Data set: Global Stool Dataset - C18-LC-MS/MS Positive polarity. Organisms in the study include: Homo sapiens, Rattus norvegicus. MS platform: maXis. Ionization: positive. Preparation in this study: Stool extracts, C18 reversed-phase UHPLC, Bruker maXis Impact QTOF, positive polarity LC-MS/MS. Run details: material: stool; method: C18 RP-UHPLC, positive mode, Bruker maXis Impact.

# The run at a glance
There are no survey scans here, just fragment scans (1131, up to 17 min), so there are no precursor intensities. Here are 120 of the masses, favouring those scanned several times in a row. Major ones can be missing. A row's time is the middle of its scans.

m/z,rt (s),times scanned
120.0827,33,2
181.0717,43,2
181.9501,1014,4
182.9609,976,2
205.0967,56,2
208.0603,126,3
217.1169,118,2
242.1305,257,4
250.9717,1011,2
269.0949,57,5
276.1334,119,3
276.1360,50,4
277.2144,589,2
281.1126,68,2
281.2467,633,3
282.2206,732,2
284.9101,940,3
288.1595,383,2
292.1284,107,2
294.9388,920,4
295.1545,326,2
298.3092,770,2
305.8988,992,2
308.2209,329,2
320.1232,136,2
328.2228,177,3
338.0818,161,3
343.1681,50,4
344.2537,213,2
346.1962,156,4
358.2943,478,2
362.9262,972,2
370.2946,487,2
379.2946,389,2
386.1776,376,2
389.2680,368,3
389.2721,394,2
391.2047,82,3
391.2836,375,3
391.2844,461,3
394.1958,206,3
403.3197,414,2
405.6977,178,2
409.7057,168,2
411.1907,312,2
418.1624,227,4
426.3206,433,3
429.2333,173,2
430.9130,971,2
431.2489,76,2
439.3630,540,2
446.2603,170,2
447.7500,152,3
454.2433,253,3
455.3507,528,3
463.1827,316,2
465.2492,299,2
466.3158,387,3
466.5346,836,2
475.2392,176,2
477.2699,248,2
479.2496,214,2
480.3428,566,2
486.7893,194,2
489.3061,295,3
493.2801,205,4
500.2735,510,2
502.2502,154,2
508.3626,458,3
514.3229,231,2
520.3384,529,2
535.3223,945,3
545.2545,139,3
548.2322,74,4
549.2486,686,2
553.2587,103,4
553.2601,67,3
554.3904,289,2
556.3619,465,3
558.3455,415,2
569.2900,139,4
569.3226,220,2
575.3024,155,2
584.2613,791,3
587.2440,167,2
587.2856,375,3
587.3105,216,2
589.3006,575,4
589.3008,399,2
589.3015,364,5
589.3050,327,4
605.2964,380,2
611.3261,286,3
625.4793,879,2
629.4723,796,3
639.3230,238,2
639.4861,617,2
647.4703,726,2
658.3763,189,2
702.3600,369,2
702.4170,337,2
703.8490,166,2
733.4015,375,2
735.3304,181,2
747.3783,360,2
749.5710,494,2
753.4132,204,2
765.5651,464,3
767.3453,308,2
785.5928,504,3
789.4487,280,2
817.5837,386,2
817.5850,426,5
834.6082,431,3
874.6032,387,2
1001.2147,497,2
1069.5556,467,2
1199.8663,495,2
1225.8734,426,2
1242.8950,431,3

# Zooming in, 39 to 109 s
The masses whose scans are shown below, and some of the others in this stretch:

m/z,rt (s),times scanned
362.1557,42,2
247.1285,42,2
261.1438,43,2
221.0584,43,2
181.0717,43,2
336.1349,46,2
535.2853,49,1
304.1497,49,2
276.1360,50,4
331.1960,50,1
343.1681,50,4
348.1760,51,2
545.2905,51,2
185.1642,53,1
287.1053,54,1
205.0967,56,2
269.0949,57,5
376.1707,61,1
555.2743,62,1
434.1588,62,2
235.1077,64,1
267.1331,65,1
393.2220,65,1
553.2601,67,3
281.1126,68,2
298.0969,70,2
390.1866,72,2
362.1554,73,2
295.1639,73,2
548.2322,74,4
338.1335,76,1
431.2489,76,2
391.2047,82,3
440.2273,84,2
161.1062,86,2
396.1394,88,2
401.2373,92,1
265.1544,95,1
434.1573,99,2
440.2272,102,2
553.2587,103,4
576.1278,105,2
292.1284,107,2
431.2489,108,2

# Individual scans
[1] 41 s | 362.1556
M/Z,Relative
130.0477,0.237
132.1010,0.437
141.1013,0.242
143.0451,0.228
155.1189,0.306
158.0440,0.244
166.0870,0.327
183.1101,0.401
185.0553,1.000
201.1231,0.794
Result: Tentative composition C14H24N3O8+. Confidence 0.56.
Annotated peaks: 132.1010 C6H14NO2+; 141.1013 C7H13N2O+; 143.0451 C5H7N2O3+; 158.0440 C6H8NO4+; 185.0553 C7H9N2O4+; 201.1231 C9H17N2O3+
Ranked candidates for C14H23N3O8 [M+H]+: Asp-Asp-Leu, CC(C)CC(NC(=O)C(CC(=O)O)NC(=O)C(N)CC(=O)O)C(=O)O 0.23; Asp-Asp-Ile, CCC(C)C(NC(=O)C(CC(=O)O)NC(=O)C(N)CC(=O)O)C(=O)O 0.10; Asp-Leu-Asp, CC(C)CC(NC(=O)C(N)CC(=O)O)C(=O)NC(CC(=O)O)C(=O)O 0.03; not listed 0.64

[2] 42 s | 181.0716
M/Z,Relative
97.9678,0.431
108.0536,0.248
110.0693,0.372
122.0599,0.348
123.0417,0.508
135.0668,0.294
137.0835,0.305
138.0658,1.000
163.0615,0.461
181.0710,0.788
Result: [M+H]+ of C7H8N4O2; best candidate, uncertain: Theobromine, Cn1cnc2c1c(=O)[nH]c(=O)n2C. This scan alone may not settle the call. Confidence 0.54.
Annotated peaks: 123.0417 C5H5N3O+•; 135.0668 C6H7N4+ loss of CH2O2; 138.0658 C6H8N3O+ loss of HNCO; 163.0615 C7H7N4O+ loss of H2O; 181.0710 C7H9N4O2+ (precursor)
Ranked candidates for C7H8N4O2 [M+H]+: Theobromine, Cn1cnc2c1c(=O)[nH]c(=O)n2C 0.54; not listed 0.46

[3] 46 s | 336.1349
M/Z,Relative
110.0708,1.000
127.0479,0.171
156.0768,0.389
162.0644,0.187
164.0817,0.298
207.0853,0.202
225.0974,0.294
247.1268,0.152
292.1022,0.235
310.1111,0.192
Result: Not annotated.

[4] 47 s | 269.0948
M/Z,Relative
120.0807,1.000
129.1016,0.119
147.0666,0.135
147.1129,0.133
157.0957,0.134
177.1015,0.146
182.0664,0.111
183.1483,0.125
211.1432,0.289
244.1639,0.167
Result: Tentative composition C12H17N2O3S+. Confidence 0.58.
Annotated peaks: 120.0807 C8H10N+; 129.1016 C6H13N2O+; 147.0666 C9H9NO+•; 157.0957 C7H13N2O2+; 177.1015 C10H13N2O+ loss of C2H4O2S
Ranked candidates for C12H16N2O3S [M+H]+: Phe-Cys, NC(Cc1ccccc1)C(=O)NC(CS)C(=O)O 0.18; Cysteinyl-phenylalanine, NC(CS)C(=O)NC(Cc1ccccc1)C(=O)O 0.04; not listed 0.78

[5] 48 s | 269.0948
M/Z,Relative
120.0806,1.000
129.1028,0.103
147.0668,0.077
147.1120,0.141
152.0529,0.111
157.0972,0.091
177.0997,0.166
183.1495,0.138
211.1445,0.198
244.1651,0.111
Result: Tentative composition C12H17N2O3S+. Confidence 0.58.
Annotated peaks: 120.0806 C8H10N+; 129.1028 C6H13N2O+; 152.0529 C8H10NS+; 157.0972 C7H13N2O2+
Ranked candidates for C12H16N2O3S [M+H]+: Phe-Cys, NC(Cc1ccccc1)C(=O)NC(CS)C(=O)O 0.18; Cysteinyl-phenylalanine, NC(CS)C(=O)NC(Cc1ccccc1)C(=O)O 0.04; not listed 0.78

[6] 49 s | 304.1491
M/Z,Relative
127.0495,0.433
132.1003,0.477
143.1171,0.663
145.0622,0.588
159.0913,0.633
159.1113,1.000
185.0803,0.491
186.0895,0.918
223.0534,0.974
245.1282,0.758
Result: Low-mass fragments fit 159.0913 C10H11N2+, 127.0495 C5H7N2O2+.

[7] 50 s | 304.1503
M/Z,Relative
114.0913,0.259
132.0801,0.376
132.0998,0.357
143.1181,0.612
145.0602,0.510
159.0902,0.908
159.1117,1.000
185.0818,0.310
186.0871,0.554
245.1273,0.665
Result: Low-mass fragments fit 145.0602 C5H9N2O3+, 143.1181 C7H15N2O+, 132.0801 C9H10N+.

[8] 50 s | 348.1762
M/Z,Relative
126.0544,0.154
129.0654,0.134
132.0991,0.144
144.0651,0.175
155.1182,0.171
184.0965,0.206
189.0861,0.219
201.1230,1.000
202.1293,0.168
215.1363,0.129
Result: Tentative composition C14H26N3O7+. Confidence 0.75.
Annotated peaks: 126.0544 C6H8NO2+; 129.0654 C5H9N2O2+; 144.0651 C6H10NO3+; 155.1182 C8H15N2O+; 184.0965 C9H14NO3+; 189.0861 C7H13N2O4+; 201.1230 C9H17N2O3+

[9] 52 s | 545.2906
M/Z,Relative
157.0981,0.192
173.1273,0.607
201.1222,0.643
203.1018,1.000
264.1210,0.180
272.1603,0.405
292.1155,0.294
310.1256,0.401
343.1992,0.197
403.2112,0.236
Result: Tentative composition C23H41N6O9+. This scan alone may not settle the call. Confidence 0.59.
Annotated peaks: 173.1273 C8H17N2O2+; 201.1222 C9H17N2O3+; 203.1018 C8H15N2O4+; 272.1603 C12H22N3O4+; 343.1992 C20H27N2O3+; 403.2112 C12H31N6O9+
Ranked candidates for C23H40N6O9 [M+H]+: CC(NC(=O)C(NC(=O)C(N)C(C)O)C(C)C)C(=O)NC(C)C(=O)N1CCCC1C(=O)NC(CO)C(=O)O 0.25; not listed 0.75

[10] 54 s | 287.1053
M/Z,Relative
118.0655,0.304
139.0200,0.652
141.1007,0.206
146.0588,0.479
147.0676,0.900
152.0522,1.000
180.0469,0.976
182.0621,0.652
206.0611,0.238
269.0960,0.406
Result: Ranked ion formulas (unconfirmed): C12H19N2O4S+ 0.61. Top candidate: [M+H]+ of C12H18N2O4S. If C12H19N2O4S+: peaks explained: 269.0960 C12H17N2O3S+, 182.0621 C9H12NOS+, 180.0469 C9H10NOS+, 152.0522 C8H10NS+, 146.0588 C9H8NO+, 141.1007 C7H13N2O+, 139.0200 C7H7OS+, 118.0655 C8H8N+.

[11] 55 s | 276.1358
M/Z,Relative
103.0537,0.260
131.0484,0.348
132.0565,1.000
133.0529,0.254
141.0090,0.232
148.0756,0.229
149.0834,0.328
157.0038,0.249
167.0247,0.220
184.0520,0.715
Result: Likely calcium adduct ion: CaC10H24N2O4+. Confidence 0.52.

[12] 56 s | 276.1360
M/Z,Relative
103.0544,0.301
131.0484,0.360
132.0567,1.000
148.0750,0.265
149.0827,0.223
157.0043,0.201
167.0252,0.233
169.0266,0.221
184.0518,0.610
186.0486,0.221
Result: Likely calcium adduct ion: CaC10H24N2O4+. Confidence 0.52.

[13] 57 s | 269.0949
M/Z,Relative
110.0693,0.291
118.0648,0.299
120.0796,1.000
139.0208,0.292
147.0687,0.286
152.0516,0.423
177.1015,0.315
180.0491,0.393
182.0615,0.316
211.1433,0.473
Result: Tentative composition C12H17N2O3S+. This scan alone may not settle the call.

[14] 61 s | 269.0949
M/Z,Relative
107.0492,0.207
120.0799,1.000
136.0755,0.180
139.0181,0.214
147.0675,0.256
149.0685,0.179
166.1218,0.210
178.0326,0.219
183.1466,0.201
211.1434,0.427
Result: Likely formula C12H16N2O3S ([M+H]+, ion C12H17N2O3S+). This scan alone may not settle the call. Confidence 0.74.
Annotated peaks: 107.0492 C7H7O+; 120.0799 C8H10N+; 136.0755 C8H10NO+; 147.0675 C9H9NO+•; 166.1218 C10H16NO+; 178.0326 C9H8NOS+ loss of C3H9NO2
Ranked candidates for C12H16N2O3S [M+H]+: Phe-Cys, NC(Cc1ccccc1)C(=O)NC(CS)C(=O)O 0.11; Cysteinyl-phenylalanine, NC(CS)C(=O)NC(Cc1ccccc1)C(=O)O 0.06; not listed 0.83

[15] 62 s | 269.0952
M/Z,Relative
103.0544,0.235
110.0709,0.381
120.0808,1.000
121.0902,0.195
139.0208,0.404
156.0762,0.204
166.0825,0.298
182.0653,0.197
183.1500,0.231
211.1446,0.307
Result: Likely formula C12H16N2O3S ([M+H]+, ion C12H17N2O3S+).

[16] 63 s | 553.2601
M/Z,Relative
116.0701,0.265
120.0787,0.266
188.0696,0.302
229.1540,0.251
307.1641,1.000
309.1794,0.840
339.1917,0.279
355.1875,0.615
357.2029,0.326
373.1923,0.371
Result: Neutral losses: C12H20O10 to 229.1540. Low-mass fragments fit 116.0701 C5H10NO2+.

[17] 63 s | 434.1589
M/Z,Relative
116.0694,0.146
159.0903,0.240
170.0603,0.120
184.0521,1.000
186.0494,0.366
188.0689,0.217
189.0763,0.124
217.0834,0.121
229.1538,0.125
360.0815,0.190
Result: Low-mass fragments fit 116.0694 C5H10NO2+.

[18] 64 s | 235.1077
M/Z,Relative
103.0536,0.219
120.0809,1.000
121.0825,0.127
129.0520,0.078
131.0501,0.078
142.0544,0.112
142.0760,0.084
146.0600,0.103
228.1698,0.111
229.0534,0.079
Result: Likely formula C12H14N2O3 ([M+H]+, ion C12H15N2O3+). Confidence 0.81. Likely class: Carboxylic acids and derivatives.
Annotated peaks: 103.0536 C8H7+; 120.0809 C8H10N+; 146.0600 C9H8NO+ loss of C3H7NO2

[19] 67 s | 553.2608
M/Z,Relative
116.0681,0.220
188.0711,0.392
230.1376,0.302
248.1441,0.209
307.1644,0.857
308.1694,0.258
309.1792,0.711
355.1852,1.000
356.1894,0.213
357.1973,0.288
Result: No confident match or formula.

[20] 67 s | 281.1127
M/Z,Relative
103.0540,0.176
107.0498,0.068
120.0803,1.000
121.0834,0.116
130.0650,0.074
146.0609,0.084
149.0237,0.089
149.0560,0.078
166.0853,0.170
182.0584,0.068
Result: Likely Asp-Phe, NC(CC(=O)O)C(=O)NC(Cc1ccccc1)C(=O)O or a close isomer (C13H16N2O5, [M+H]+). Confidence 0.82. Likely class: Carboxylic acids and derivatives.
Annotated peaks: 103.0540 C8H7+; 107.0498 C7H7O+; 120.0803 C8H10N+; 130.0650 C9H8N+; 149.0237 C8H5O3+; 149.0560 C4H9N2O4+; 166.0853 C9H12NO2+; 182.0584 C12H8NO+

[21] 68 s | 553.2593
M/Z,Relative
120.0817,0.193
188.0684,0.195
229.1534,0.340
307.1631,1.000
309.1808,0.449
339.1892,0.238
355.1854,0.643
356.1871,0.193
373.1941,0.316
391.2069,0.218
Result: Neutral losses: C6H10O5 to 391.2069, C6H12O6 to 373.1941, C12H20O10 to 229.1534.

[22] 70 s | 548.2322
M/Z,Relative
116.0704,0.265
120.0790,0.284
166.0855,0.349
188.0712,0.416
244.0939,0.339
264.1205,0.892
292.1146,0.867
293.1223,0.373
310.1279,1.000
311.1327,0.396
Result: Low-mass fragments fit 116.0704 C5H10NO2+.

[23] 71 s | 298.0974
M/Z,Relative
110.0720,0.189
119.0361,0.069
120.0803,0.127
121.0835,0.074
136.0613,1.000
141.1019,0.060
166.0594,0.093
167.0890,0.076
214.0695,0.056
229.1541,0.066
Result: Likely formula C11H15N5O3S ([M+H]+, ion C11H16N5O3S+). Confidence 0.80.
Annotated peaks: 120.0803 C8H10N+; 136.0613 C5H6N5+; 141.1019 C7H13N2O+

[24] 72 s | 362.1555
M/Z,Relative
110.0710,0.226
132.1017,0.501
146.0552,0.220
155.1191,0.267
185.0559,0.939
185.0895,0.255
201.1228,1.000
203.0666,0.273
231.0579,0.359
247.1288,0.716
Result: Tentative composition C14H24N3O8+. Confidence 0.80.
Annotated peaks: 110.0710 C5H8N3+; 132.1017 C6H14NO2+; 146.0552 C4H8N3O3+; 185.0559 C7H9N2O4+; 201.1228 C9H17N2O3+; 203.0666 C7H11N2O5+; 247.1288 C10H19N2O5+
Ranked candidates for C14H23N3O8 [M+H]+: Asp-Asp-Leu, CC(C)CC(NC(=O)C(CC(=O)O)NC(=O)C(N)CC(=O)O)C(=O)O 0.21; Asp-Asp-Ile, CCC(C)C(NC(=O)C(CC(=O)O)NC(=O)C(N)CC(=O)O)C(=O)O 0.19; not listed 0.60

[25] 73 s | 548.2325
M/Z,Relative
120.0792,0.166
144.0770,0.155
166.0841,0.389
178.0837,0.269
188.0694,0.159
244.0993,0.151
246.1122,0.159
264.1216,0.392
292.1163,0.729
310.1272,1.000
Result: No confident match or formula.

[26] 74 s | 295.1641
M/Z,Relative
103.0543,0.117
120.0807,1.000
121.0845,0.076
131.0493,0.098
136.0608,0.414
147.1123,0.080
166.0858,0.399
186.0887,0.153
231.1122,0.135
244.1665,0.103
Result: Tentative composition C15H23N2O4+. This scan alone may not settle the call. Confidence 0.72.
Annotated peaks: 103.0543 C8H7+; 120.0807 C8H10N+; 131.0493 C9H7O+; 136.0608 C4H10NO4+; 147.1123 C6H15N2O2+; 166.0858 C9H12NO2+; 231.1122 C13H15N2O2+

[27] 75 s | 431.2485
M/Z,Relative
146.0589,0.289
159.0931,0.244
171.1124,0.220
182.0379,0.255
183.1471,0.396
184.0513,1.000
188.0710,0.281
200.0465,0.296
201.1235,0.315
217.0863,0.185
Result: No annotation.

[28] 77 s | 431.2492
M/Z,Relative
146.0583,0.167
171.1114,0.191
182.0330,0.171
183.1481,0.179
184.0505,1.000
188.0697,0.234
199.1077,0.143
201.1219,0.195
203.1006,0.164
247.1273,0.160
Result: Not annotated.

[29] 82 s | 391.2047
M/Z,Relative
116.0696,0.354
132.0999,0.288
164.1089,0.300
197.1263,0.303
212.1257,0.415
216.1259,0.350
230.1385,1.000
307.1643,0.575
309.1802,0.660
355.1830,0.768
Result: Likely formula C17H30N2O8 ([M+H]+, ion C17H31N2O8+). This scan alone may not settle the call. Confidence 0.71.
Annotated peaks: 116.0696 C5H10NO2+; 230.1385 C11H20NO4+; 307.1643 C16H23N2O4+; 309.1802 C16H25N2O4+; 355.1830 C17H27N2O6+ loss of 2 H2O
Ranked candidates for C17H30N2O8 [M+H]+: CC(C)CC(NCC(=O)C(O)C(O)C(O)CO)C(=O)N1CCCC1C(=O)O (in silico) 0.13; not listed 0.87

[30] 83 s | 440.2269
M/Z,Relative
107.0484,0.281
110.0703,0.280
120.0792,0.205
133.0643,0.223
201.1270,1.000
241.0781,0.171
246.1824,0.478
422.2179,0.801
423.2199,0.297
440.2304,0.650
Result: Low-mass fragments fit 110.0703 C5H8N3+.

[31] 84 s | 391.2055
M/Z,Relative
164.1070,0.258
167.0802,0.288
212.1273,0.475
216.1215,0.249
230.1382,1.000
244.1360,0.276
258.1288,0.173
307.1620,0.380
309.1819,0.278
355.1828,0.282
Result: Likely formula C17H30N2O8 ([M+H]+, ion C17H31N2O8+). Confidence 0.83. Likely class: Carboxylic acids and derivatives. This scan alone may not settle the call.
Annotated peaks: 164.1070 C10H14NO+; 167.0802 C8H11N2O2+; 212.1273 C11H18NO3+; 216.1215 C10H18NO4+; 230.1382 C11H20NO4+; 309.1819 C16H25N2O4+; 355.1828 C17H27N2O6+ loss of 2 H2O
Ranked candidates for C17H30N2O8 [M+H]+: CC(C)CC(NCC(=O)C(O)C(O)C(O)CO)C(=O)N1CCCC1C(=O)O (in silico) 0.14; not listed 0.86

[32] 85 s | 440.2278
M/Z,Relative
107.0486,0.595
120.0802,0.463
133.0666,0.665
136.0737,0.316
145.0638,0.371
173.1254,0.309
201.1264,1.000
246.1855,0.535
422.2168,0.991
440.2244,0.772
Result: Tentative composition C22H34NO8+. Confidence 0.79.
Annotated peaks: 107.0486 C7H7O+; 120.0802 C8H10N+; 145.0638 C10H9O+; 201.1264 C14H17O+; 246.1855 C16H24NO+; 422.2168 C22H32NO7+ loss of H2O; 440.2244 C22H34NO8+ (precursor)

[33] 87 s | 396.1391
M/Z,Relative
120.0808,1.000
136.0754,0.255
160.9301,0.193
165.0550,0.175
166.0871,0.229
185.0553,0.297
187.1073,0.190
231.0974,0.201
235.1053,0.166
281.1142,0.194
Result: Tentative composition C17H22N3O8+. This scan alone may not settle the call. Confidence 0.67.
Annotated peaks: 120.0808 C8H10N+; 136.0754 C8H10NO+; 165.0550 C9H9O3+; 185.0553 C7H9N2O4+; 187.1073 C8H15N2O3+; 231.0974 C9H15N2O5+
Ranked candidates for C17H21N3O8 [M+H]+: Asp-Asp-Phe, NC(CC(=O)O)C(=O)NC(CC(=O)O)C(=O)NC(Cc1ccccc1)C(=O)O 0.20; Asp-Phe-Asp, NC(CC(=O)O)C(=O)NC(Cc1ccccc1)C(=O)NC(CC(=O)O)C(=O)O 0.03; not listed 0.77

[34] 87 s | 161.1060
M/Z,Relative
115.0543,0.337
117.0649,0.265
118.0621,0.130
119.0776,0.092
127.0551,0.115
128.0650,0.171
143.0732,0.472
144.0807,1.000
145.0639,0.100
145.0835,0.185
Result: [M+H]+ of C10H12N2; best candidate, uncertain: Tryptamine, NCCc1c[nH]c2ccccc12. This scan alone may not settle the call. Confidence 0.53.
Annotated peaks: 115.0543 C9H7+ loss of CH6N2; 143.0732 C10H9N+•; 144.0807 C10H10N+ loss of NH3
Ranked candidates for C10H12N2 [M+H]+: Tryptamine, NCCc1c[nH]c2ccccc12 0.53; not listed 0.47

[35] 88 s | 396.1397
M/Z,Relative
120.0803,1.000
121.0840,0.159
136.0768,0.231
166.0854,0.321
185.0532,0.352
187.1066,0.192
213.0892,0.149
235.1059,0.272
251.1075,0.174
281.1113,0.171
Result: Tentative composition C17H22N3O8+. Confidence 0.59.
Annotated peaks: 120.0803 C8H10N+; 166.0854 C9H12NO2+; 187.1066 C8H15N2O3+; 235.1059 C12H15N2O3+; 281.1113 C13H17N2O5+
Ranked candidates for C17H21N3O8 [M+H]+: Asp-Asp-Phe, NC(CC(=O)O)C(=O)NC(CC(=O)O)C(=O)NC(Cc1ccccc1)C(=O)O 0.23; Phe-Asp-Asp, NC(Cc1ccccc1)C(=O)NC(CC(=O)O)C(=O)NC(CC(=O)O)C(=O)O 0.03; not listed 0.74

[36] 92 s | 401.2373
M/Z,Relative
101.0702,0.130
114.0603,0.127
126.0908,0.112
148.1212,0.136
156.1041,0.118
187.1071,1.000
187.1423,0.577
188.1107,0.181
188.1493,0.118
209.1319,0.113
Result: Low-mass fragments fit 101.0702 C4H9N2O+.

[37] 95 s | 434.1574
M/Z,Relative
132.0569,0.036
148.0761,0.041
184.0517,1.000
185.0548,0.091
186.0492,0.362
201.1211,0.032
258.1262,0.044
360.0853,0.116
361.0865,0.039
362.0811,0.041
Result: Tentative composition C19H29ClNO8+. Confidence 0.57.
Annotated peaks: 148.0761 C9H10NO+; 184.0517 C9H11ClNO+; 258.1262 C13H21ClNO2+; 360.0853 C15H19ClNO7+ loss of C4H10O

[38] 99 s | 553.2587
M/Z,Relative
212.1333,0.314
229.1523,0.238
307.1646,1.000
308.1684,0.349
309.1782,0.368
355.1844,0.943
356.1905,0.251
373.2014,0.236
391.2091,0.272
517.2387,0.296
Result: Neutral losses: 2 H2O to 517.2387, C12H20O10 to 229.1523.

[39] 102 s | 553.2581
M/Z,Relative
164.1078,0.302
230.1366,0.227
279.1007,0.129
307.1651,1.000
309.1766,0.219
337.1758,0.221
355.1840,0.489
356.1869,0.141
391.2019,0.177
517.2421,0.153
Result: Tentative composition C22H38N6NaO9+. The call may need more than this one scan. Confidence 0.64.
Annotated peaks: 391.2019 C15H32N2NaO8+

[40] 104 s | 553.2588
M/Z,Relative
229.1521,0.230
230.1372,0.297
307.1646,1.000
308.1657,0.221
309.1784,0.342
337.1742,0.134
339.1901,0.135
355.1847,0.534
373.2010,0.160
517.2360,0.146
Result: Neutral losses: 2 H2O to 517.2360, C12H20O10 to 229.1521.

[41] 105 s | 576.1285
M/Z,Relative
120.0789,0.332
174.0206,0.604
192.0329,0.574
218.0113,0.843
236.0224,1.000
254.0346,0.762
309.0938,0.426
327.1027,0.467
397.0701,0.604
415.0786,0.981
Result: Unknown.

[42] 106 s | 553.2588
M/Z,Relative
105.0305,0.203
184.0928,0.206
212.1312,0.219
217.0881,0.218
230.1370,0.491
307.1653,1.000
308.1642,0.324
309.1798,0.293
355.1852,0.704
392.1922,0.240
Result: No confident match or formula.

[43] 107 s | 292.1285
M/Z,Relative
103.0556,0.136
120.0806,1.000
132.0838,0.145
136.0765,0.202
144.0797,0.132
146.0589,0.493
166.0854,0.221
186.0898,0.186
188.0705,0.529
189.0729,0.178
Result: Likely formula C14H17N3O4 ([M+H]+, ion C14H18N3O4+). Confidence 0.84.
Annotated peaks: 120.0806 C8H10N+; 144.0797 C10H10N+; 146.0589 C9H8NO+; 166.0854 C9H12NO2+; 186.0898 C12H12NO+; 188.0705 C11H10NO2+
Ranked candidates for C14H17N3O4 [M+H]+: NC(CO)C(=O)NC(Cc1c[nH]c2ccccc12)C(=O)O 0.25; not listed 0.75

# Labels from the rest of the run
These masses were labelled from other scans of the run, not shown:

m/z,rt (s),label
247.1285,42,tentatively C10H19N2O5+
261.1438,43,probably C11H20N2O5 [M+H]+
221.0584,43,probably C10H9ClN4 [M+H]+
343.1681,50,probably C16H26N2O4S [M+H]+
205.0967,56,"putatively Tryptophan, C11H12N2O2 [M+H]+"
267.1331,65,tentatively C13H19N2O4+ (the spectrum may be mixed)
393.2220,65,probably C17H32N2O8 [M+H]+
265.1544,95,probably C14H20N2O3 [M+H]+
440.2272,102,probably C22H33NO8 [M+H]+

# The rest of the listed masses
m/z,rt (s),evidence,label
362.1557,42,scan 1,tentatively C14H24N3O8+
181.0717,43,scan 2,"tentatively Theobromine, C7H8N4O2 [M+H]+"
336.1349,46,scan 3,unassigned
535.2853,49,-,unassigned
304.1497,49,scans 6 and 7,unassigned
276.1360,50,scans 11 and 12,probably a calcium adduct ion
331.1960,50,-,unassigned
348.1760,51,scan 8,tentatively C14H26N3O7+
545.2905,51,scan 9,tentatively C23H41N6O9+
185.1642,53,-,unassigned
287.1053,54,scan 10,unassigned
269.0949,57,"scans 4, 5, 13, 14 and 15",probably C12H16N2O3S [M+H]+
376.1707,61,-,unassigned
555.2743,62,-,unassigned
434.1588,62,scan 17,unassigned
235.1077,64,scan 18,probably C12H14N2O3 [M+H]+
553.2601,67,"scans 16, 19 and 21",unassigned
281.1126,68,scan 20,"likely Asp-Phe or an isomer, C13H16N2O5 [M+H]+"
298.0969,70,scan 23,probably C11H15N5O3S [M+H]+
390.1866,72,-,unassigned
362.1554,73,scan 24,tentatively C14H24N3O8+
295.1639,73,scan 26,tentatively C15H23N2O4+
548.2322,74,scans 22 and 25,unassigned
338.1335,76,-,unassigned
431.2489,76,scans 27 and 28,unassigned
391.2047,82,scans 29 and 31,probably C17H30N2O8 [M+H]+
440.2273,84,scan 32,tentatively C22H34NO8+
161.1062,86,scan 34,"tentatively Tryptamine, C10H12N2 [M+H]+"
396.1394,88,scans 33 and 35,tentatively C17H22N3O8+
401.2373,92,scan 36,unassigned
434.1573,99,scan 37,tentatively C19H29ClNO8+
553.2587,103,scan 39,tentatively C22H38N6NaO9+
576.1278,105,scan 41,unassigned
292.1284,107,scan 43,probably C14H17N3O4 [M+H]+
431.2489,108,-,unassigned